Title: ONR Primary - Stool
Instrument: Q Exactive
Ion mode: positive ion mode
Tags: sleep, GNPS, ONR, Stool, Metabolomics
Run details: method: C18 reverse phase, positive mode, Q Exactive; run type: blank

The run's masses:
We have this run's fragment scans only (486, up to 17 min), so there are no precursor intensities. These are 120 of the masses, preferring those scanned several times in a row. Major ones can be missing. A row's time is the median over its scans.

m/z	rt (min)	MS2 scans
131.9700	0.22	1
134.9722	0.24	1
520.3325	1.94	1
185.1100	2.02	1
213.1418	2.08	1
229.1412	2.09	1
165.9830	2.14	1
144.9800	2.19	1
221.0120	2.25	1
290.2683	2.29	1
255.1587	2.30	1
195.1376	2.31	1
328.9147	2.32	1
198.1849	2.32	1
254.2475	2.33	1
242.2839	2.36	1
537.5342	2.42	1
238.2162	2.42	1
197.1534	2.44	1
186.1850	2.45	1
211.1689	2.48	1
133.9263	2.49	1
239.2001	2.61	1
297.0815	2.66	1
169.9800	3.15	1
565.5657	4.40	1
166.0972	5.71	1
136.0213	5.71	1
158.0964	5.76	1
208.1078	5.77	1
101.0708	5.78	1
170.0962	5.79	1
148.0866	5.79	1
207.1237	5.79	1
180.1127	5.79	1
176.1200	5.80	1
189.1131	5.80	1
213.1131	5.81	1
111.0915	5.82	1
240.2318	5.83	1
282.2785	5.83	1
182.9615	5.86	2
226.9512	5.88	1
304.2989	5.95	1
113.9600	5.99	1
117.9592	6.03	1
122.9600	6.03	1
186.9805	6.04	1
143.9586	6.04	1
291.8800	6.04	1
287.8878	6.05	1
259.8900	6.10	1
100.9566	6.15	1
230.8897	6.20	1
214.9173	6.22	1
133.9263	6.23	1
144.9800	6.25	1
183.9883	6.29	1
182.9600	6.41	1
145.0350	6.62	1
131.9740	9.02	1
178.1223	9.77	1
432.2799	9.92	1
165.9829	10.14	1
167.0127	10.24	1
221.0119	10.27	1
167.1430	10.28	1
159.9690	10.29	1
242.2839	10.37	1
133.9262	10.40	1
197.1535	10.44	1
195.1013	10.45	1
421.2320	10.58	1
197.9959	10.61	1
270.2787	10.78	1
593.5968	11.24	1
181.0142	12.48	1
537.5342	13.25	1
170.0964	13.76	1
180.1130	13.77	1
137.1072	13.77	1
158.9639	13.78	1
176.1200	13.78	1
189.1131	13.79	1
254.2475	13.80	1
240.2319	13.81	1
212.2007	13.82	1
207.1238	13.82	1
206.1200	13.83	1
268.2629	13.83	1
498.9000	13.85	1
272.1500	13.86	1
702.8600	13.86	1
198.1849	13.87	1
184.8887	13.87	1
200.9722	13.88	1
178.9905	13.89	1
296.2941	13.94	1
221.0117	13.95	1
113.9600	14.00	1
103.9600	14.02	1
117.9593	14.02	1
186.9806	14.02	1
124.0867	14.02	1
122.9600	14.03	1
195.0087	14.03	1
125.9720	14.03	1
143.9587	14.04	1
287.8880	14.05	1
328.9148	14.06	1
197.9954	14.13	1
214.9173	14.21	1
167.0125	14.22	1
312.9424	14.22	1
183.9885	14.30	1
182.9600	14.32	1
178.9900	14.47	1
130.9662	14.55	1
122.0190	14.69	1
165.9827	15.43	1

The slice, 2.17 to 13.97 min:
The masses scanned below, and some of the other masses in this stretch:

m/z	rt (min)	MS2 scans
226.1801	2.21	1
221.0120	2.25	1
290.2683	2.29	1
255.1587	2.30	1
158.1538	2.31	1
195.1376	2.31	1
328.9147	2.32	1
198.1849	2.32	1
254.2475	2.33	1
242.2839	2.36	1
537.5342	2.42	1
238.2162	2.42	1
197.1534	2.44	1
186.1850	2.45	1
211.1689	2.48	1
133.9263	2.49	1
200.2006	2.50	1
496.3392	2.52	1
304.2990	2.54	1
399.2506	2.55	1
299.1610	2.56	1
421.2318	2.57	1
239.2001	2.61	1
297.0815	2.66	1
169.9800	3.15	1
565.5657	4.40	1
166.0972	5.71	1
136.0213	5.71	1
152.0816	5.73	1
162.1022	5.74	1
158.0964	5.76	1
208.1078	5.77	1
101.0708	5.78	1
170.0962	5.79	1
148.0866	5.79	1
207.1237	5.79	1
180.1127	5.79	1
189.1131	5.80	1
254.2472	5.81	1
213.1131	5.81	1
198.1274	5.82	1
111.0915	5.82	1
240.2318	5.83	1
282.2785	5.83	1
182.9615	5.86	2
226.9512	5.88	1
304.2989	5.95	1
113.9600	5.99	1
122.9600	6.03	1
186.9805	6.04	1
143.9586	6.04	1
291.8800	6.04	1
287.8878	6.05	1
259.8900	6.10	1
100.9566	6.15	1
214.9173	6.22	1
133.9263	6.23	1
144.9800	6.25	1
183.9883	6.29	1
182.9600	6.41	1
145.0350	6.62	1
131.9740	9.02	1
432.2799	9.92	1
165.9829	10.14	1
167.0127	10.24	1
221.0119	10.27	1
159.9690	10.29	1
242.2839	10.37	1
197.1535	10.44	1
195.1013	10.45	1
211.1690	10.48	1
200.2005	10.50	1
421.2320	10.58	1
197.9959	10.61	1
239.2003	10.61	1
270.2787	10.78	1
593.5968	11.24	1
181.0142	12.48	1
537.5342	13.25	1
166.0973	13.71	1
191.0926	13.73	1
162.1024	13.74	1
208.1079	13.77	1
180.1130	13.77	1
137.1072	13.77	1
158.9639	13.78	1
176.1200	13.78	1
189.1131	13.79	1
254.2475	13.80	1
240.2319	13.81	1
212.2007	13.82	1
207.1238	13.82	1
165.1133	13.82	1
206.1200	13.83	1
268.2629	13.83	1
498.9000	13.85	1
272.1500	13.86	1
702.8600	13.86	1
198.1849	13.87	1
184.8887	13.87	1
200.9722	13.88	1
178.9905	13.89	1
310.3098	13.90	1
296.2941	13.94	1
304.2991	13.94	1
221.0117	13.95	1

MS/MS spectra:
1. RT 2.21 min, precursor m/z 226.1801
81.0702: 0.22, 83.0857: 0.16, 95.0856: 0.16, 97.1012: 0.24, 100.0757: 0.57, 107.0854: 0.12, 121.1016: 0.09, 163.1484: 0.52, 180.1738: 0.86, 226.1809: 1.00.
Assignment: Composition C13H24NO2+; not identified further. Estimated probability 1.00.
Peak assignments:
81.0702 C6H9+ loss of C7H15NO2
83.0857 C6H11+ loss of C7H13NO2
95.0856 C7H11+ loss of C6H13NO2
97.1012 C7H13+ loss of C6H11NO2
100.0757 C5H10NO+ loss of C8H14O
107.0854 C8H11+ loss of C5H13NO2
121.1016 C9H13+ loss of C4H11NO2
163.1484 C12H19+ loss of CH5NO2
180.1738 C12H22N+ loss of CH2O2
226.1809 C13H24NO2+ precursor

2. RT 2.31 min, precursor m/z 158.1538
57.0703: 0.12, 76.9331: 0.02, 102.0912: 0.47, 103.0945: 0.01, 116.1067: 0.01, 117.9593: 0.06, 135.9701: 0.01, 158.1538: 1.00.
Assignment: Ion C9H20NO+, likely [M+H]+ of C9H19NO; structure open. Estimated probability 0.97.
Peak assignments:
57.0703 C4H9+ loss of C5H11NO
102.0912 C5H12NO+ loss of C4H8
158.1538 C9H20NO+ precursor

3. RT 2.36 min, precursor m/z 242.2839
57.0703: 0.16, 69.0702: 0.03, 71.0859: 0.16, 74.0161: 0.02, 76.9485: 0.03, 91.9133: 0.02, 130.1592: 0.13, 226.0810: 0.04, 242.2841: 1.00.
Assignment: Composition C16H36N+; not identified further. Estimated probability 1.00.
Peak assignments:
57.0703 C4H9+ loss of C12H27N
69.0702 C5H9+
71.0859 C5H11+ loss of C11H25N
130.1592 C8H20N+ loss of C8H16
242.2841 C16H36N+ precursor

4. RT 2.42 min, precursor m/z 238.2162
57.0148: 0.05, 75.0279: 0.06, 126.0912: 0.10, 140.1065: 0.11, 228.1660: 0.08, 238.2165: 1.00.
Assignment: Composition C15H28NO+; not identified further. Estimated probability 0.92.
Peak assignments:
126.0912 C7H12NO+ loss of C8H16
140.1065 C8H14NO+ loss of C7H14
238.2165 C15H28NO+ precursor

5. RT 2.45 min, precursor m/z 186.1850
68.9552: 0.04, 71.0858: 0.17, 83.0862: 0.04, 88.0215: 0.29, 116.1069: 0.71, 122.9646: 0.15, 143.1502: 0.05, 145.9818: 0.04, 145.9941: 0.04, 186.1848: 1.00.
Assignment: Ion C11H24NO+, likely [M+H]+ of C11H23NO; structure open. Estimated probability 0.96.
Possible structures for C11H23NO [M+H]+ (probability):
0.12 CCC(C)CNC(=O)C(C)C(C)C (in silico)
0.08 N-[(2S)-2-methylbutyl]hexanamide, CCCCCC(=O)NCC(C)CC
0.08 3-methyl-N-(2-methylbutyl)pentanamide, CCC(C)CNC(=O)CC(C)CC
0.07 N-pentylhexanamide, CCCCCNC(=O)CCCCC
0.65 something else
Peak assignments:
71.0858 C5H11+ loss of C6H13NO
83.0862 C6H11+ loss of C5H13NO
116.1069 C6H14NO+ loss of C5H10
186.1848 C11H24NO+ precursor

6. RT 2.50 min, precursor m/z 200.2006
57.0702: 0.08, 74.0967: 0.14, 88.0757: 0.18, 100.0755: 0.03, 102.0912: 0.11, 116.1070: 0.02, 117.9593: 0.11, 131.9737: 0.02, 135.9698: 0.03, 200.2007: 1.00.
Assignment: Ion C12H26NO+, likely [M+H]+ of C12H25NO; structure open. Estimated probability 1.00.
Possible structures for C12H25NO [M+H]+ (probability):
0.09 N,N-diethyloctanamide, CCCCCCCC(=O)N(CC)CC
0.07 Dodecanamide, CCCCCCCCCCCC(N)=O
0.84 something else
Peak assignments:
57.0702 C4H9+ loss of C8H17NO
74.0967 C4H12N+ loss of C8H14O
88.0757 C4H10NO+ loss of C8H16
100.0755 C5H10NO+ loss of C7H16
102.0912 C5H12NO+ loss of C7H14
116.1070 C6H14NO+ loss of C6H12
200.2007 C12H26NO+ precursor

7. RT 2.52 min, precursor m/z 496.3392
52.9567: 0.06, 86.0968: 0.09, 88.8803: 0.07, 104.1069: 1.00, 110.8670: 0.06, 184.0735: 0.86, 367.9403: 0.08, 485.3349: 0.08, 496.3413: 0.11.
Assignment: lysophosphatidylcholine; LPC 16:0; C24H50NO7P; [M+H]+.
Peak assignments:
86.0968 C5H12N+
104.1069 C5H14NO+
184.0735 C5H15NO4P+
496.3413 C24H51NO7P+ precursor

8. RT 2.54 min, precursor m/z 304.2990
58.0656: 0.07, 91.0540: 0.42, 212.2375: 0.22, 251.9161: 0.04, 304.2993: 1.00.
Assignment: [M]+ of C21H38N: Benzododecinium, CCCCCCCCCCCC[N+](C)(C)Cc1ccccc1, or an isomer much like it. Estimated probability 0.96.
Possible structures for C21H38N [M]+ (probability):
0.48 Benzododecinium, CCCCCCCCCCCC[N+](C)(C)Cc1ccccc1
0.52 something else
Peak assignments:
58.0656 C3H8N+
91.0540 C7H7+
212.2375 C14H30N+ loss of C7H8
304.2993 C21H38N+ precursor

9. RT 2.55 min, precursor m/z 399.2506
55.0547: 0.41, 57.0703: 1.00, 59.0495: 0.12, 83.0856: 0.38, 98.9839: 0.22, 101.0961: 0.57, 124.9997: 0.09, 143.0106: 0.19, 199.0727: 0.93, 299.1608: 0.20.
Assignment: [M+H]+ of C18H39O7P, probably Tri(butoxyethyl)phosphate, CCCCOCCOP(=O)(OCCOCCCC)OCCOCCCC. Estimated probability 0.78. Class: Organic phosphoric acids and derivatives.
Possible structures for C18H39O7P [M+H]+ (probability):
0.78 Tri(butoxyethyl)phosphate, CCCCOCCOP(=O)(OCCOCCCC)OCCOCCCC
0.22 something else
Peak assignments:
55.0547 C4H7+
57.0703 C4H9+ (*CCCC)
59.0495 C3H7O+
83.0856 C6H11+
98.9839 H4O4P+
101.0961 C6H13O+ (*CCOCCCC)
124.9997 C2H6O4P+
143.0106 C2H8O5P+
199.0727 C6H16O5P+
299.1608 C12H28O6P+ (*OP(=O)(OCCOCCCC)OCCOCCCC)

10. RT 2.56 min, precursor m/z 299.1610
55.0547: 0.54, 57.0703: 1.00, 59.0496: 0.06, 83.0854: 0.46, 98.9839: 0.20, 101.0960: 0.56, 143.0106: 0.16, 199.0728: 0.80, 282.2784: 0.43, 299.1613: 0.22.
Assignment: Neutral formula C12H27O6P ([M+H]+); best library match Bis(2-butoxyethyl) hydrogen phosphate, SMILES CCCCOCCOP(=O)(O)OCCOCCCC. No standard was run, so an isomer is possible.
Peak assignments:
55.0547 C4H7+
57.0703 C4H9+ (*CCCC)
59.0496 C3H7O+
83.0854 C6H11+
98.9839 H4O4P+
101.0960 C6H13O+ (*CCOCCCC)
143.0106 C2H8O5P+ loss of C10H20O
199.0728 C6H16O5P+ (*OP(=O)(O)OCCOCCCC)
299.1613 C12H28O6P+ precursor

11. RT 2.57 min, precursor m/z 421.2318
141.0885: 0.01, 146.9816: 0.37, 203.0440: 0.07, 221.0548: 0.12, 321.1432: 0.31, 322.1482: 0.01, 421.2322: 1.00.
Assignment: Appears at about the same time as scan 9, and the two masses fit one molecule, C18H39O7P, as [M+H]+ there and [M+Na]+ here. That would make the ion C18H39NaO7P+.
Peak assignments:
146.9816 C2H5NaO4P+
203.0440 C6H13NaO4P+
221.0548 C6H15NaO5P+
321.1432 C12H27NaO6P+ loss of C6H12O
421.2322 C18H39NaO7P+ precursor

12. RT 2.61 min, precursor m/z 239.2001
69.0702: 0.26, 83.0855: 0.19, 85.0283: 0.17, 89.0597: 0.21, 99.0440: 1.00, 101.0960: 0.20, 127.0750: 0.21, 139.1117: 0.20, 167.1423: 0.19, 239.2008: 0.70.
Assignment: Composition C15H27O2+; not identified further. Estimated probability 1.00.
Peak assignments:
69.0702 C5H9+ loss of C10H18O2
83.0855 C6H11+ loss of C9H16O2
85.0283 C4H5O2+ loss of C11H22
99.0440 C5H7O2+ loss of C10H20
101.0960 C6H13O+ loss of C9H14O
127.0750 C7H11O2+ loss of C8H16
139.1117 C9H15O+ loss of C6H12O
167.1423 C11H19O+ loss of C4H8O
239.2008 C15H27O2+ precursor

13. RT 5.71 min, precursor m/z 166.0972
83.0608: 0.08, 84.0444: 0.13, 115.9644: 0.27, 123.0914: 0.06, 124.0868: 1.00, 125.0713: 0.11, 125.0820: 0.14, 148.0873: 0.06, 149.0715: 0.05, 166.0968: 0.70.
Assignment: Composition C8H12N3O+; not identified further. Estimated probability 0.99.
Peak assignments:
83.0608 C4H7N2+ loss of C4H5NO
84.0444 C4H6NO+ loss of C4H6N2
123.0914 C7H11N2+ loss of HNCO
124.0868 C6H10N3+ loss of C2H2O
125.0713 C6H9N2O+ loss of C2H3N
148.0873 C8H10N3+ loss of H2O
149.0715 C8H9N2O+ loss of NH3
166.0968 C8H12N3O+ precursor

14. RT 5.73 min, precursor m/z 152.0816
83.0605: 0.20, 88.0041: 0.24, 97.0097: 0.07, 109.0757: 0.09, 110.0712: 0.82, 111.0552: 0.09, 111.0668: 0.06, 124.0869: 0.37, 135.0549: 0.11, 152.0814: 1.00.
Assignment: Composition C7H10N3O+; not identified further. Estimated probability 1.00.
Peak assignments:
83.0605 C4H7N2+ loss of C3H3NO
109.0757 C6H9N2+ loss of HNCO
110.0712 C5H8N3+ loss of C2H2O
111.0552 C5H7N2O+ loss of C2H3N
124.0869 C6H10N3+ loss of CO
135.0549 C7H7N2O+ loss of NH3
152.0814 C7H10N3O+ precursor

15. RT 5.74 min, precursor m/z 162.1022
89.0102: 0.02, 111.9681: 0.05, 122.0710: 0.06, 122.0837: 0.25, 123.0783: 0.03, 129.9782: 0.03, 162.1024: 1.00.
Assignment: Composition C9H12N3+; not identified further. Estimated probability 0.99.
Peak assignments:
122.0710 C6H8N3+ loss of C3H4
122.0837 C7H10N2+•
123.0783 C6H9N3+•
162.1024 C9H12N3+ precursor

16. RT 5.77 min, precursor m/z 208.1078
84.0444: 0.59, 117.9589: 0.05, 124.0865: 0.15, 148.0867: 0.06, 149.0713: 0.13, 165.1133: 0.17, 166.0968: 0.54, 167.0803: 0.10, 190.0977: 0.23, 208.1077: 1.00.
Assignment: Ion C10H14N3O2+, likely [M+H]+ of C10H13N3O2; structure open. Estimated probability 0.85.
Possible structures for C10H13N3O2 [M+H]+ (probability):
0.15 N-(3-acetamido-5-aminophenyl)acetamide, CC(=O)Nc1cc(N)cc(NC(C)=O)c1
0.07 N-(4-acetamido-3-aminophenyl)acetamide, CC(=O)Nc1ccc(NC(C)=O)c(N)c1
0.04 N-(5-acetyl-2,6-dimethylpyrimidin-4-yl)acetamide, CC(=O)Nc1nc(C)nc(C)c1C(C)=O
0.03 N-(3-acetamido-4-aminophenyl)acetamide, CC(=O)Nc1ccc(N)c(NC(C)=O)c1
0.71 something else
Peak assignments:
84.0444 C4H6NO+ loss of C6H8N2O
124.0865 C6H10N3+ loss of C4H4O2
148.0867 C8H10N3+ loss of C2H4O2
149.0713 C8H9N2O+ loss of C2H5NO
166.0968 C8H12N3O+ loss of C2H2O
190.0977 C10H12N3O+ loss of H2O
208.1077 C10H14N3O2+ precursor

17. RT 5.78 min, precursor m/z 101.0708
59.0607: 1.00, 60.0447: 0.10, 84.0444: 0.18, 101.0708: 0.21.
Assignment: Ion C4H9N2O+, likely [M+H]+ of C4H8N2O; structure open. Estimated probability 0.81.
Possible structures for C4H8N2O [M+H]+ (probability):
0.10 N-(1-aminoethylidene)acetamide, CC(=O)N=C(C)N
0.05 N-(methyliminomethyl)acetamide, CN=CNC(C)=O
0.85 something else
Peak assignments:
59.0607 C2H7N2+ loss of C2H2O
60.0447 C2H6NO+ loss of C2H3N
84.0444 C4H6NO+ loss of NH3
101.0708 C4H9N2O+ precursor

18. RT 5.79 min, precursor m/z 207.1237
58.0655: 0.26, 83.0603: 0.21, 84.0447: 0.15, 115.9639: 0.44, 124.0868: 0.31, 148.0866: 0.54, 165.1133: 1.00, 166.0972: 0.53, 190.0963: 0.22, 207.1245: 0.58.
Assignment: Composition C10H15N4O+; not identified further. Estimated probability 0.95.
Peak assignments:
58.0655 C3H8N+ loss of C7H7N3O
83.0603 C4H7N2+ loss of C6H8N2O
84.0447 C4H6NO+ loss of C6H9N3
124.0868 C6H10N3+ loss of C4H5NO
148.0866 C8H10N3+ loss of C2H5NO
165.1133 C8H13N4+ loss of C2H2O
166.0972 C8H12N3O+ loss of C2H3N
207.1245 C10H15N4O+ precursor

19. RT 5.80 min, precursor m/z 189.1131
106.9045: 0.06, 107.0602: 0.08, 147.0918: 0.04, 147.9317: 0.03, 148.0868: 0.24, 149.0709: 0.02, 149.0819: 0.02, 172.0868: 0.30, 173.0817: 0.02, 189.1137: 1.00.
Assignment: Composition C10H13N4+; not identified further. Estimated probability 1.00.
Peak assignments:
107.0602 C6H7N2+ loss of C4H6N2
147.0918 C9H11N2+ loss of CH2N2
148.0868 C8H10N3+ loss of C2H3N
149.0819 C7H9N4+ loss of C3H4
172.0868 C10H10N3+ loss of NH3
173.0817 C9H9N4+ loss of CH4
189.1137 C10H13N4+ precursor

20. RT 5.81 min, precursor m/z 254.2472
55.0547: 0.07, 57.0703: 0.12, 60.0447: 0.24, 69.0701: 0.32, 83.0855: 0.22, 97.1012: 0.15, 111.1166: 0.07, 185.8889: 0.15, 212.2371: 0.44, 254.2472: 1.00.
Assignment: Composition C16H32NO+; not identified further. Estimated probability 1.00.
Peak assignments:
55.0547 C4H7+ loss of C12H25NO
57.0703 C4H9+ loss of C12H23NO
60.0447 C2H6NO+ loss of C14H26
69.0701 C5H9+ loss of C11H23NO
83.0855 C6H11+ loss of C10H21NO
97.1012 C7H13+ loss of C9H19NO
111.1166 C8H15+ loss of C8H17NO
212.2371 C14H30N+ loss of C2H2O
254.2472 C16H32NO+ precursor

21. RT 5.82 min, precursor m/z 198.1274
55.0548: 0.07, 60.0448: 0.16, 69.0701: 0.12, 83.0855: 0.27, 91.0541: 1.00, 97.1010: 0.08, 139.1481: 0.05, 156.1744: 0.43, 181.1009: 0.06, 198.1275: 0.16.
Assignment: Composition C14H16N+; not identified further. Estimated probability 1.00.
Peak assignments:
55.0548 C4H7+ loss of C10H9N
69.0701 C5H9+ loss of C9H7N
83.0855 C6H11+ loss of C8H5N
91.0541 C7H7+ loss of C7H9N
181.1009 C14H13+ loss of NH3
198.1275 C14H16N+ precursor

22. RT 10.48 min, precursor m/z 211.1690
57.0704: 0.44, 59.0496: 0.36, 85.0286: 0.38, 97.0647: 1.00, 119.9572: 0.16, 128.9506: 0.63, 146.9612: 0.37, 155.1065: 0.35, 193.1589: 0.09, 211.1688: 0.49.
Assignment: Ion C13H23O2+, likely [M+H]+ of C13H22O2; structure open. Estimated probability 0.96.
Peak assignments:
57.0704 C4H9+ loss of C9H14O2
59.0496 C3H7O+ loss of C10H16O
85.0286 C4H5O2+ loss of C9H18
97.0647 C6H9O+ loss of C7H14O
155.1065 C9H15O2+ loss of C4H8
193.1589 C13H21O+ loss of H2O
211.1688 C13H23O2+ precursor

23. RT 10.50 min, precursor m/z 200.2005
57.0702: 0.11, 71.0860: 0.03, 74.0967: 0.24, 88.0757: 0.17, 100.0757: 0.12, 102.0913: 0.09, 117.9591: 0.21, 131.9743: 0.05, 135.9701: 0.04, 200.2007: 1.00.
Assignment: Ion C12H26NO+, likely [M+H]+ of C12H25NO; structure open. Estimated probability 0.99. Class: Fatty Acyls.
Possible structures for C12H25NO [M+H]+ (probability):
0.09 N,N-diethyloctanamide, CCCCCCCC(=O)N(CC)CC
0.07 Dodecanamide, CCCCCCCCCCCC(N)=O
0.84 something else
Peak assignments:
57.0702 C4H9+ loss of C8H17NO
71.0860 C5H11+ loss of C7H15NO
74.0967 C4H12N+ loss of C8H14O
88.0757 C4H10NO+ loss of C8H16
100.0757 C5H10NO+ loss of C7H16
102.0913 C5H12NO+ loss of C7H14
200.2007 C12H26NO+ precursor

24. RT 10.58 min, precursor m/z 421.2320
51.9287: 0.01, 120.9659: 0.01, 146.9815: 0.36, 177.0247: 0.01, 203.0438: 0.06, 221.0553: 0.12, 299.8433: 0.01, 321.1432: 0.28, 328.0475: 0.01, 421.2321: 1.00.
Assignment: Ion C18H39NaO7P+, likely [M+Na]+ of C18H39O7P; structure open. Estimated probability 1.00. Class: Organic phosphoric acids and derivatives.
Peak assignments:
146.9815 C2H5NaO4P+
203.0438 C6H13NaO4P+
221.0553 C6H15NaO5P+
321.1432 C12H27NaO6P+ loss of C6H12O
421.2321 C18H39NaO7P+ precursor

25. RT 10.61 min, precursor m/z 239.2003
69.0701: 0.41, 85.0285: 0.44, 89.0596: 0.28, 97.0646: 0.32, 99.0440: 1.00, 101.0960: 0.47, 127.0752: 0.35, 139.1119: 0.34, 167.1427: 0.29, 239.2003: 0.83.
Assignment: Composition C15H27O2+; not identified further. Estimated probability 1.00.
Peak assignments:
69.0701 C5H9+ loss of C10H18O2
85.0285 C4H5O2+ loss of C11H22
97.0646 C6H9O+ loss of C9H18O
99.0440 C5H7O2+ loss of C10H20
101.0960 C6H13O+ loss of C9H14O
127.0752 C7H11O2+ loss of C8H16
139.1119 C9H15O+ loss of C6H12O
167.1427 C11H19O+ loss of C4H8O
239.2003 C15H27O2+ precursor

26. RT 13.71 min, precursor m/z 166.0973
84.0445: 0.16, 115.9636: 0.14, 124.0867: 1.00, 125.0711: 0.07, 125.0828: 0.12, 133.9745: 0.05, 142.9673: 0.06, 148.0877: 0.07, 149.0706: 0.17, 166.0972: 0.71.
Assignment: Composition C8H12N3O+; not identified further. Estimated probability 0.96.
Peak assignments:
84.0445 C4H6NO+ loss of C4H6N2
124.0867 C6H10N3+ loss of C2H2O
125.0711 C6H9N2O+ loss of C2H3N
148.0877 C8H10N3+ loss of H2O
149.0706 C8H9N2O+ loss of NH3
166.0972 C8H12N3O+ precursor

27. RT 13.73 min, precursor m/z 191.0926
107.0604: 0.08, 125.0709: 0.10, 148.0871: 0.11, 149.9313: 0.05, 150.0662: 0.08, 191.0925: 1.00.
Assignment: Composition C9H11N4O+; not identified further. Estimated probability 0.96.
Peak assignments:
107.0604 C6H7N2+ loss of C3H4N2O
125.0709 C6H9N2O+ loss of C3H2N2
148.0871 C8H10N3+ loss of HNCO
150.0662 C7H8N3O+ loss of C2H3N
191.0925 C9H11N4O+ precursor

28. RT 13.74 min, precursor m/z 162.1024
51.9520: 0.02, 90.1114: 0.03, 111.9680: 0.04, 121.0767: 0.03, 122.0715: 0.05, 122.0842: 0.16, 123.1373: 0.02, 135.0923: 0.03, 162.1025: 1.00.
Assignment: Composition C9H12N3+; not identified further. Estimated probability 1.00.
Peak assignments:
121.0767 C7H9N2+ loss of C2H3N
122.0715 C6H8N3+ loss of C3H4
122.0842 C7H10N2+•
135.0923 C8H11N2+ loss of HCN
162.1025 C9H12N3+ precursor

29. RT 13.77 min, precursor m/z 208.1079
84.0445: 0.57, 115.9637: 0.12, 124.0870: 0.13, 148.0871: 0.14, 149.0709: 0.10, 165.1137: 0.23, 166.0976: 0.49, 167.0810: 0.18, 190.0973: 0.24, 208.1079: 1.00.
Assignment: Composition C10H14N3O2+; not identified further. Estimated probability 1.00.
Peak assignments:
84.0445 C4H6NO+ loss of C6H8N2O
124.0870 C6H10N3+ loss of C4H4O2
148.0871 C8H10N3+ loss of C2H4O2
149.0709 C8H9N2O+ loss of C2H5NO
166.0976 C8H12N3O+ loss of C2H2O
167.0810 C8H11N2O2+ loss of C2H3N
190.0973 C10H12N3O+ loss of H2O
208.1079 C10H14N3O2+ precursor

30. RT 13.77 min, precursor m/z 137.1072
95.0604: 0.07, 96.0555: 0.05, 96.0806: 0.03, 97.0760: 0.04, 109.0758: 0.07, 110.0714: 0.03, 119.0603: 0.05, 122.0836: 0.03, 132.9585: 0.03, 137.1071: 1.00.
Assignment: Composition C8H13N2+; not identified further. Estimated probability 0.90.
Peak assignments:
95.0604 C5H7N2+ loss of C3H6
96.0806 C6H10N+ loss of C2H3N
97.0760 C5H9N2+ loss of C3H4
109.0758 C6H9N2+ loss of C2H4
122.0836 C7H10N2+•
137.1071 C8H13N2+ precursor

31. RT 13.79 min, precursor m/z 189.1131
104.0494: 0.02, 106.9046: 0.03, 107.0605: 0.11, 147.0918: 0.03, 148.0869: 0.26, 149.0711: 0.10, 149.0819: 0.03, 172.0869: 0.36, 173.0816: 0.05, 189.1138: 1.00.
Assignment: Composition C10H13N4+; not identified further. Estimated probability 1.00.
Peak assignments:
104.0494 C7H6N+ loss of C3H7N3
107.0605 C6H7N2+ loss of C4H6N2
147.0918 C9H11N2+ loss of CH2N2
148.0869 C8H10N3+ loss of C2H3N
149.0819 C7H9N4+ loss of C3H4
172.0869 C10H10N3+ loss of NH3
173.0816 C9H9N4+ loss of CH4
189.1138 C10H13N4+ precursor

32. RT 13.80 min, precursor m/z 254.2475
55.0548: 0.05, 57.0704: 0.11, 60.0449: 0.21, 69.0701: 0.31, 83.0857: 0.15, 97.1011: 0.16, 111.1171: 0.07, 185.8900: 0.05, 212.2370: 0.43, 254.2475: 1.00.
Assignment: Composition C16H32NO+; not identified further. Estimated probability 1.00.
Peak assignments:
55.0548 C4H7+ loss of C12H25NO
57.0704 C4H9+ loss of C12H23NO
60.0449 C2H6NO+ loss of C14H26
69.0701 C5H9+ loss of C11H23NO
83.0857 C6H11+ loss of C10H21NO
97.1011 C7H13+ loss of C9H19NO
111.1171 C8H15+ loss of C8H17NO
212.2370 C14H30N+ loss of C2H2O
254.2475 C16H32NO+ precursor

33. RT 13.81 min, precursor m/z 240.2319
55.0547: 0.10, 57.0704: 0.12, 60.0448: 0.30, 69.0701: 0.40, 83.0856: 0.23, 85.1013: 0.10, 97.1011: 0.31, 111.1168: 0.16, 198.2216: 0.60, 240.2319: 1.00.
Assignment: Composition C15H30NO+; not identified further. Estimated probability 1.00.
Peak assignments:
55.0547 C4H7+ loss of C11H23NO
57.0704 C4H9+ loss of C11H21NO
60.0448 C2H6NO+ loss of C13H24
69.0701 C5H9+ loss of C10H21NO
83.0856 C6H11+ loss of C9H19NO
85.1013 C6H13+ loss of C9H17NO
97.1011 C7H13+ loss of C8H17NO
111.1168 C8H15+ loss of C7H15NO
198.2216 C13H28N+ loss of C2H2O
240.2319 C15H30NO+ precursor

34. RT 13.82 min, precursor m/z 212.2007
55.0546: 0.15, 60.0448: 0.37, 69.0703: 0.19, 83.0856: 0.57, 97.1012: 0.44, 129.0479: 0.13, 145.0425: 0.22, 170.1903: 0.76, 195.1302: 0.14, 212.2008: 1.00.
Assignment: Composition C13H26NO+; not identified further. Estimated probability 1.00.
Peak assignments:
55.0546 C4H7+ loss of C9H19NO
60.0448 C2H6NO+ loss of C11H20
69.0703 C5H9+ loss of C8H17NO
83.0856 C6H11+ loss of C7H15NO
97.1012 C7H13+ loss of C6H13NO
170.1903 C11H24N+ loss of C2H2O
212.2008 C13H26NO+ precursor

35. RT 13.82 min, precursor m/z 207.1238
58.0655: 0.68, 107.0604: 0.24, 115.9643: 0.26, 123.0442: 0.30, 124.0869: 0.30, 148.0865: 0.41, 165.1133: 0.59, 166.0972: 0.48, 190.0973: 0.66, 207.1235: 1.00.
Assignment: Composition C10H15N4O+; not identified further. Estimated probability 0.98.
Peak assignments:
58.0655 C3H8N+ loss of C7H7N3O
107.0604 C6H7N2+ loss of C4H8N2O
124.0869 C6H10N3+ loss of C4H5NO
148.0865 C8H10N3+ loss of C2H5NO
165.1133 C8H13N4+ loss of C2H2O
166.0972 C8H12N3O+ loss of C2H3N
190.0973 C10H12N3O+ loss of NH3
207.1235 C10H15N4O+ precursor

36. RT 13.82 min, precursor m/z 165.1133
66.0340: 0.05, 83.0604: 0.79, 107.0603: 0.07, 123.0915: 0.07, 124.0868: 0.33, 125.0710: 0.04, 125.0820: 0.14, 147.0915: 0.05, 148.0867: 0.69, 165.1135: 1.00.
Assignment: Composition C8H13N4+; not identified further. Estimated probability 1.00.
Peak assignments:
66.0340 C4H4N+ loss of C4H9N3
83.0604 C4H7N2+ loss of C4H6N2
107.0603 C6H7N2+ loss of C2H6N2
123.0915 C7H11N2+ loss of CH2N2
124.0868 C6H10N3+ loss of C2H3N
125.0820 C5H9N4+ loss of C3H4
148.0867 C8H10N3+ loss of NH3
165.1135 C8H13N4+ precursor

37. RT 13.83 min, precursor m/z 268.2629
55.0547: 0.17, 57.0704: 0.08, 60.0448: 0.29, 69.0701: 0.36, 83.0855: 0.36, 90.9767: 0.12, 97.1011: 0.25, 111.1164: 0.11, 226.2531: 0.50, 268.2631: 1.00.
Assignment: Ion formula probably C17H34NO+. Estimated probability 0.88.
Peak assignments:
55.0547 C4H7+
57.0704 C4H9+
60.0448 C2H6NO+
69.0701 C5H9+ loss of C12H25NO
83.0855 C6H11+ loss of C11H23NO
97.1011 C7H13+ loss of C10H21NO
111.1164 C8H15+ loss of C9H19NO
226.2531 C15H32N+ loss of C2H2O
268.2631 C17H34NO+ precursor

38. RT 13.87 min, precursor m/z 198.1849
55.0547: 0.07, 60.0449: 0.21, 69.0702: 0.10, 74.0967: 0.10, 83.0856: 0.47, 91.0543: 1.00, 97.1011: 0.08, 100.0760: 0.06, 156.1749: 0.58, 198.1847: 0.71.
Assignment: Ion C12H24NO+, likely [M+H]+ of C12H23NO; structure open. Estimated probability 0.86.
Peak assignments:
55.0547 C4H7+ loss of C8H17NO
60.0449 C2H6NO+ loss of C10H18
69.0702 C5H9+ loss of C7H15NO
74.0967 C4H12N+ loss of C8H12O
83.0856 C6H11+ loss of C6H13NO
91.0543 C7H7+
97.1011 C7H13+ loss of C5H11NO
100.0760 C5H10NO+ loss of C7H14
156.1749 C10H22N+ loss of C2H2O
198.1847 C12H24NO+ precursor

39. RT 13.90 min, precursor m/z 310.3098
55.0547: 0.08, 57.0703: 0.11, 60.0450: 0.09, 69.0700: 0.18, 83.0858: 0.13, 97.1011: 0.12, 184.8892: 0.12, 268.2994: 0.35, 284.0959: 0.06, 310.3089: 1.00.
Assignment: Composition C20H40NO+; not identified further. Estimated probability 1.00.
Peak assignments:
55.0547 C4H7+
57.0703 C4H9+
60.0450 C2H6NO+
69.0700 C5H9+
83.0858 C6H11+
97.1011 C7H13+
268.2994 C18H38N+ loss of C2H2O
310.3089 C20H40NO+ precursor

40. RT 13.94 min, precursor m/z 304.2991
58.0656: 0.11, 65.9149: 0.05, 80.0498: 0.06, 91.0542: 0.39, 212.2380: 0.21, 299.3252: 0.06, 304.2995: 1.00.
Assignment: [M]+ of C21H38N: Benzododecinium, CCCCCCCCCCCC[N+](C)(C)Cc1ccccc1, or an isomer much like it. Estimated probability 0.94. Class: Benzene and substituted derivatives.
Possible structures for C21H38N [M]+ (probability):
0.47 Benzododecinium, CCCCCCCCCCCC[N+](C)(C)Cc1ccccc1
0.53 something else
Peak assignments:
58.0656 C3H8N+
80.0498 C5H6N+
91.0542 C7H7+
212.2380 C14H30N+ loss of C7H8
304.2995 C21H38N+ precursor

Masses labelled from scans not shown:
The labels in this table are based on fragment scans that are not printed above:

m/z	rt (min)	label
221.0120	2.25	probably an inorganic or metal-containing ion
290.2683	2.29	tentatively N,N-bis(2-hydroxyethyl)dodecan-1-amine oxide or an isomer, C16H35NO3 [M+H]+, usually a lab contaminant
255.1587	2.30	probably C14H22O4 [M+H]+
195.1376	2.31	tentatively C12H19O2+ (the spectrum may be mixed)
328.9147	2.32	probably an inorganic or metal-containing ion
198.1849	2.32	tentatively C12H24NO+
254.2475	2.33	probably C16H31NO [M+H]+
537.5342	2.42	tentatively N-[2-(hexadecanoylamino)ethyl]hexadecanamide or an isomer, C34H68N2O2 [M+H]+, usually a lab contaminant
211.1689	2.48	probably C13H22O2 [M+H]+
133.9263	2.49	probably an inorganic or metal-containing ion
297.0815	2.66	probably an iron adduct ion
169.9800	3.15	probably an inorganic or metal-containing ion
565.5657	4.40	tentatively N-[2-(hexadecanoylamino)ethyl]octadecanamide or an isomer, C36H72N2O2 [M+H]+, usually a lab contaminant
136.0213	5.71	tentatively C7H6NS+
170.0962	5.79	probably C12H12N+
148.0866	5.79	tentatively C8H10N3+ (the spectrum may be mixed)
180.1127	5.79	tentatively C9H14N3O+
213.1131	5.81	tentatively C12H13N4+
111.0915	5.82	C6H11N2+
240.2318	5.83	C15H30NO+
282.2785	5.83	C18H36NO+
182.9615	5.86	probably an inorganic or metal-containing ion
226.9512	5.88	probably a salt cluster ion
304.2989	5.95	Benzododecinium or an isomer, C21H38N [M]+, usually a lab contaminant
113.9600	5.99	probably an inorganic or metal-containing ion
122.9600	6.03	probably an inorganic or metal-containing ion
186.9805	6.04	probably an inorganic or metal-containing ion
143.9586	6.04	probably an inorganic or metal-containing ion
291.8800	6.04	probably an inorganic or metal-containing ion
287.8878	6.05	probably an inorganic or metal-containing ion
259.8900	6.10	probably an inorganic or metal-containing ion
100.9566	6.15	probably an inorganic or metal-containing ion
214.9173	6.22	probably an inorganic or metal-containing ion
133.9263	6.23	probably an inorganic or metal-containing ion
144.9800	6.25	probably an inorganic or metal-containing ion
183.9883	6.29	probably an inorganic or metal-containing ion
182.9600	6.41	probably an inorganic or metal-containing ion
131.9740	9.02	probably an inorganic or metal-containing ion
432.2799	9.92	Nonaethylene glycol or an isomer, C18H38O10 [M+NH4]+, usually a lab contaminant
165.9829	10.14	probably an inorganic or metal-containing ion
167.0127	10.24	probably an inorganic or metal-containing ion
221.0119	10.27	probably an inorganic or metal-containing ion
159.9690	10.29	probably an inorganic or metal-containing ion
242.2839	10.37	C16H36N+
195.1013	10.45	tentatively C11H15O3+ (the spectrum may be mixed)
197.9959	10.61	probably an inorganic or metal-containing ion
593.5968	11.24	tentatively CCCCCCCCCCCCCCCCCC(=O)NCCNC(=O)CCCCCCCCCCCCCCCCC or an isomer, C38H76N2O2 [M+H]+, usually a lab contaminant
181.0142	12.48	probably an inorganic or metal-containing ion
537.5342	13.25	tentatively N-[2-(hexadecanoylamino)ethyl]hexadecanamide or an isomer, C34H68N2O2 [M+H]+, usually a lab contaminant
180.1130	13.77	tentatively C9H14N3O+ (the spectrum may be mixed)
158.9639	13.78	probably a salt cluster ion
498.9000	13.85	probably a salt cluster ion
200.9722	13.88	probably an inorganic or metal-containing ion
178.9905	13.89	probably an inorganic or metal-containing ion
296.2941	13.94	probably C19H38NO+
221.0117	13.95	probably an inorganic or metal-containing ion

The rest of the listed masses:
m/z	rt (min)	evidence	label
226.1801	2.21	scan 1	C13H24NO2+
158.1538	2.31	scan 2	probably C9H19NO [M+H]+
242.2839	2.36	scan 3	C16H36N+
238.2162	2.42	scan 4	C15H28NO+
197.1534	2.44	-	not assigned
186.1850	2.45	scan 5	probably C11H23NO [M+H]+
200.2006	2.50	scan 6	probably C12H25NO [M+H]+
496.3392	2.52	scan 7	LPC 16:0, C24H50NO7P [M+H]+
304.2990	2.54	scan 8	Benzododecinium or an isomer, C21H38N [M]+, usually a lab contaminant
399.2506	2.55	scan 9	likely Tri(butoxyethyl)phosphate, C18H39O7P [M+H]+, usually a lab contaminant
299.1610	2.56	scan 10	putatively Bis(2-butoxyethyl) hydrogen phosphate, C12H27O6P [M+H]+, usually a lab contaminant
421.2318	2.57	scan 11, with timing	probably [M+Na]+ of the molecule that gives 399.2506 (likely Tri(butoxyethyl)phosphate), usually a lab contaminant
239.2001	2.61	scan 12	C15H27O2+
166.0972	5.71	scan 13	C8H12N3O+
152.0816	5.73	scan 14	C7H10N3O+
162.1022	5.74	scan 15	C9H12N3+
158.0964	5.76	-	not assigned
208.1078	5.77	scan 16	probably C10H13N3O2 [M+H]+
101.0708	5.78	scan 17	probably C4H8N2O [M+H]+
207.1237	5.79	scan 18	C10H15N4O+
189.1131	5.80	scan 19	C10H13N4+
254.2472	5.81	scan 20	C16H32NO+
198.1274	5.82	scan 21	C14H16N+
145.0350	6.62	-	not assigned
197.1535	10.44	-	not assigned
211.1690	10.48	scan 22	probably C13H22O2 [M+H]+
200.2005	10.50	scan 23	probably C12H25NO [M+H]+
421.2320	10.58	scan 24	probably C18H39O7P [M+Na]+
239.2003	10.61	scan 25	C15H27O2+
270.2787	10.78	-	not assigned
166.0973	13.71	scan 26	C8H12N3O+
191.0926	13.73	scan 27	C9H11N4O+
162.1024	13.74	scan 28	C9H12N3+
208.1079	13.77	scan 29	C10H14N3O2+
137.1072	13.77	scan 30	C8H13N2+
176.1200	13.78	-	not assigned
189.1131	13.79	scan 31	C10H13N4+
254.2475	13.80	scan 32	C16H32NO+
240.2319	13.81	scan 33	C15H30NO+
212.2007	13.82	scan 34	C13H26NO+
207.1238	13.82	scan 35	C10H15N4O+
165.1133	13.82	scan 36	C8H13N4+
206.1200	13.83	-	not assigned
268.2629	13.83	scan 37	tentatively C17H34NO+
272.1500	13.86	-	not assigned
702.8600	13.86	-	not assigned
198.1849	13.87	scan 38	probably C12H23NO [M+H]+
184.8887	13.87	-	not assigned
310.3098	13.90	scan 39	C20H40NO+
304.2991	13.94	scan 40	Benzododecinium or an isomer, C21H38N [M]+, usually a lab contaminant

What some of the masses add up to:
- At 2.55 min, 2 masses probably come from one molecule, likely Tri(butoxyethyl)phosphate (C18H39O7P), usually a lab contaminant: 399.2506 [M+H]+ and 421.2318 [M+Na]+.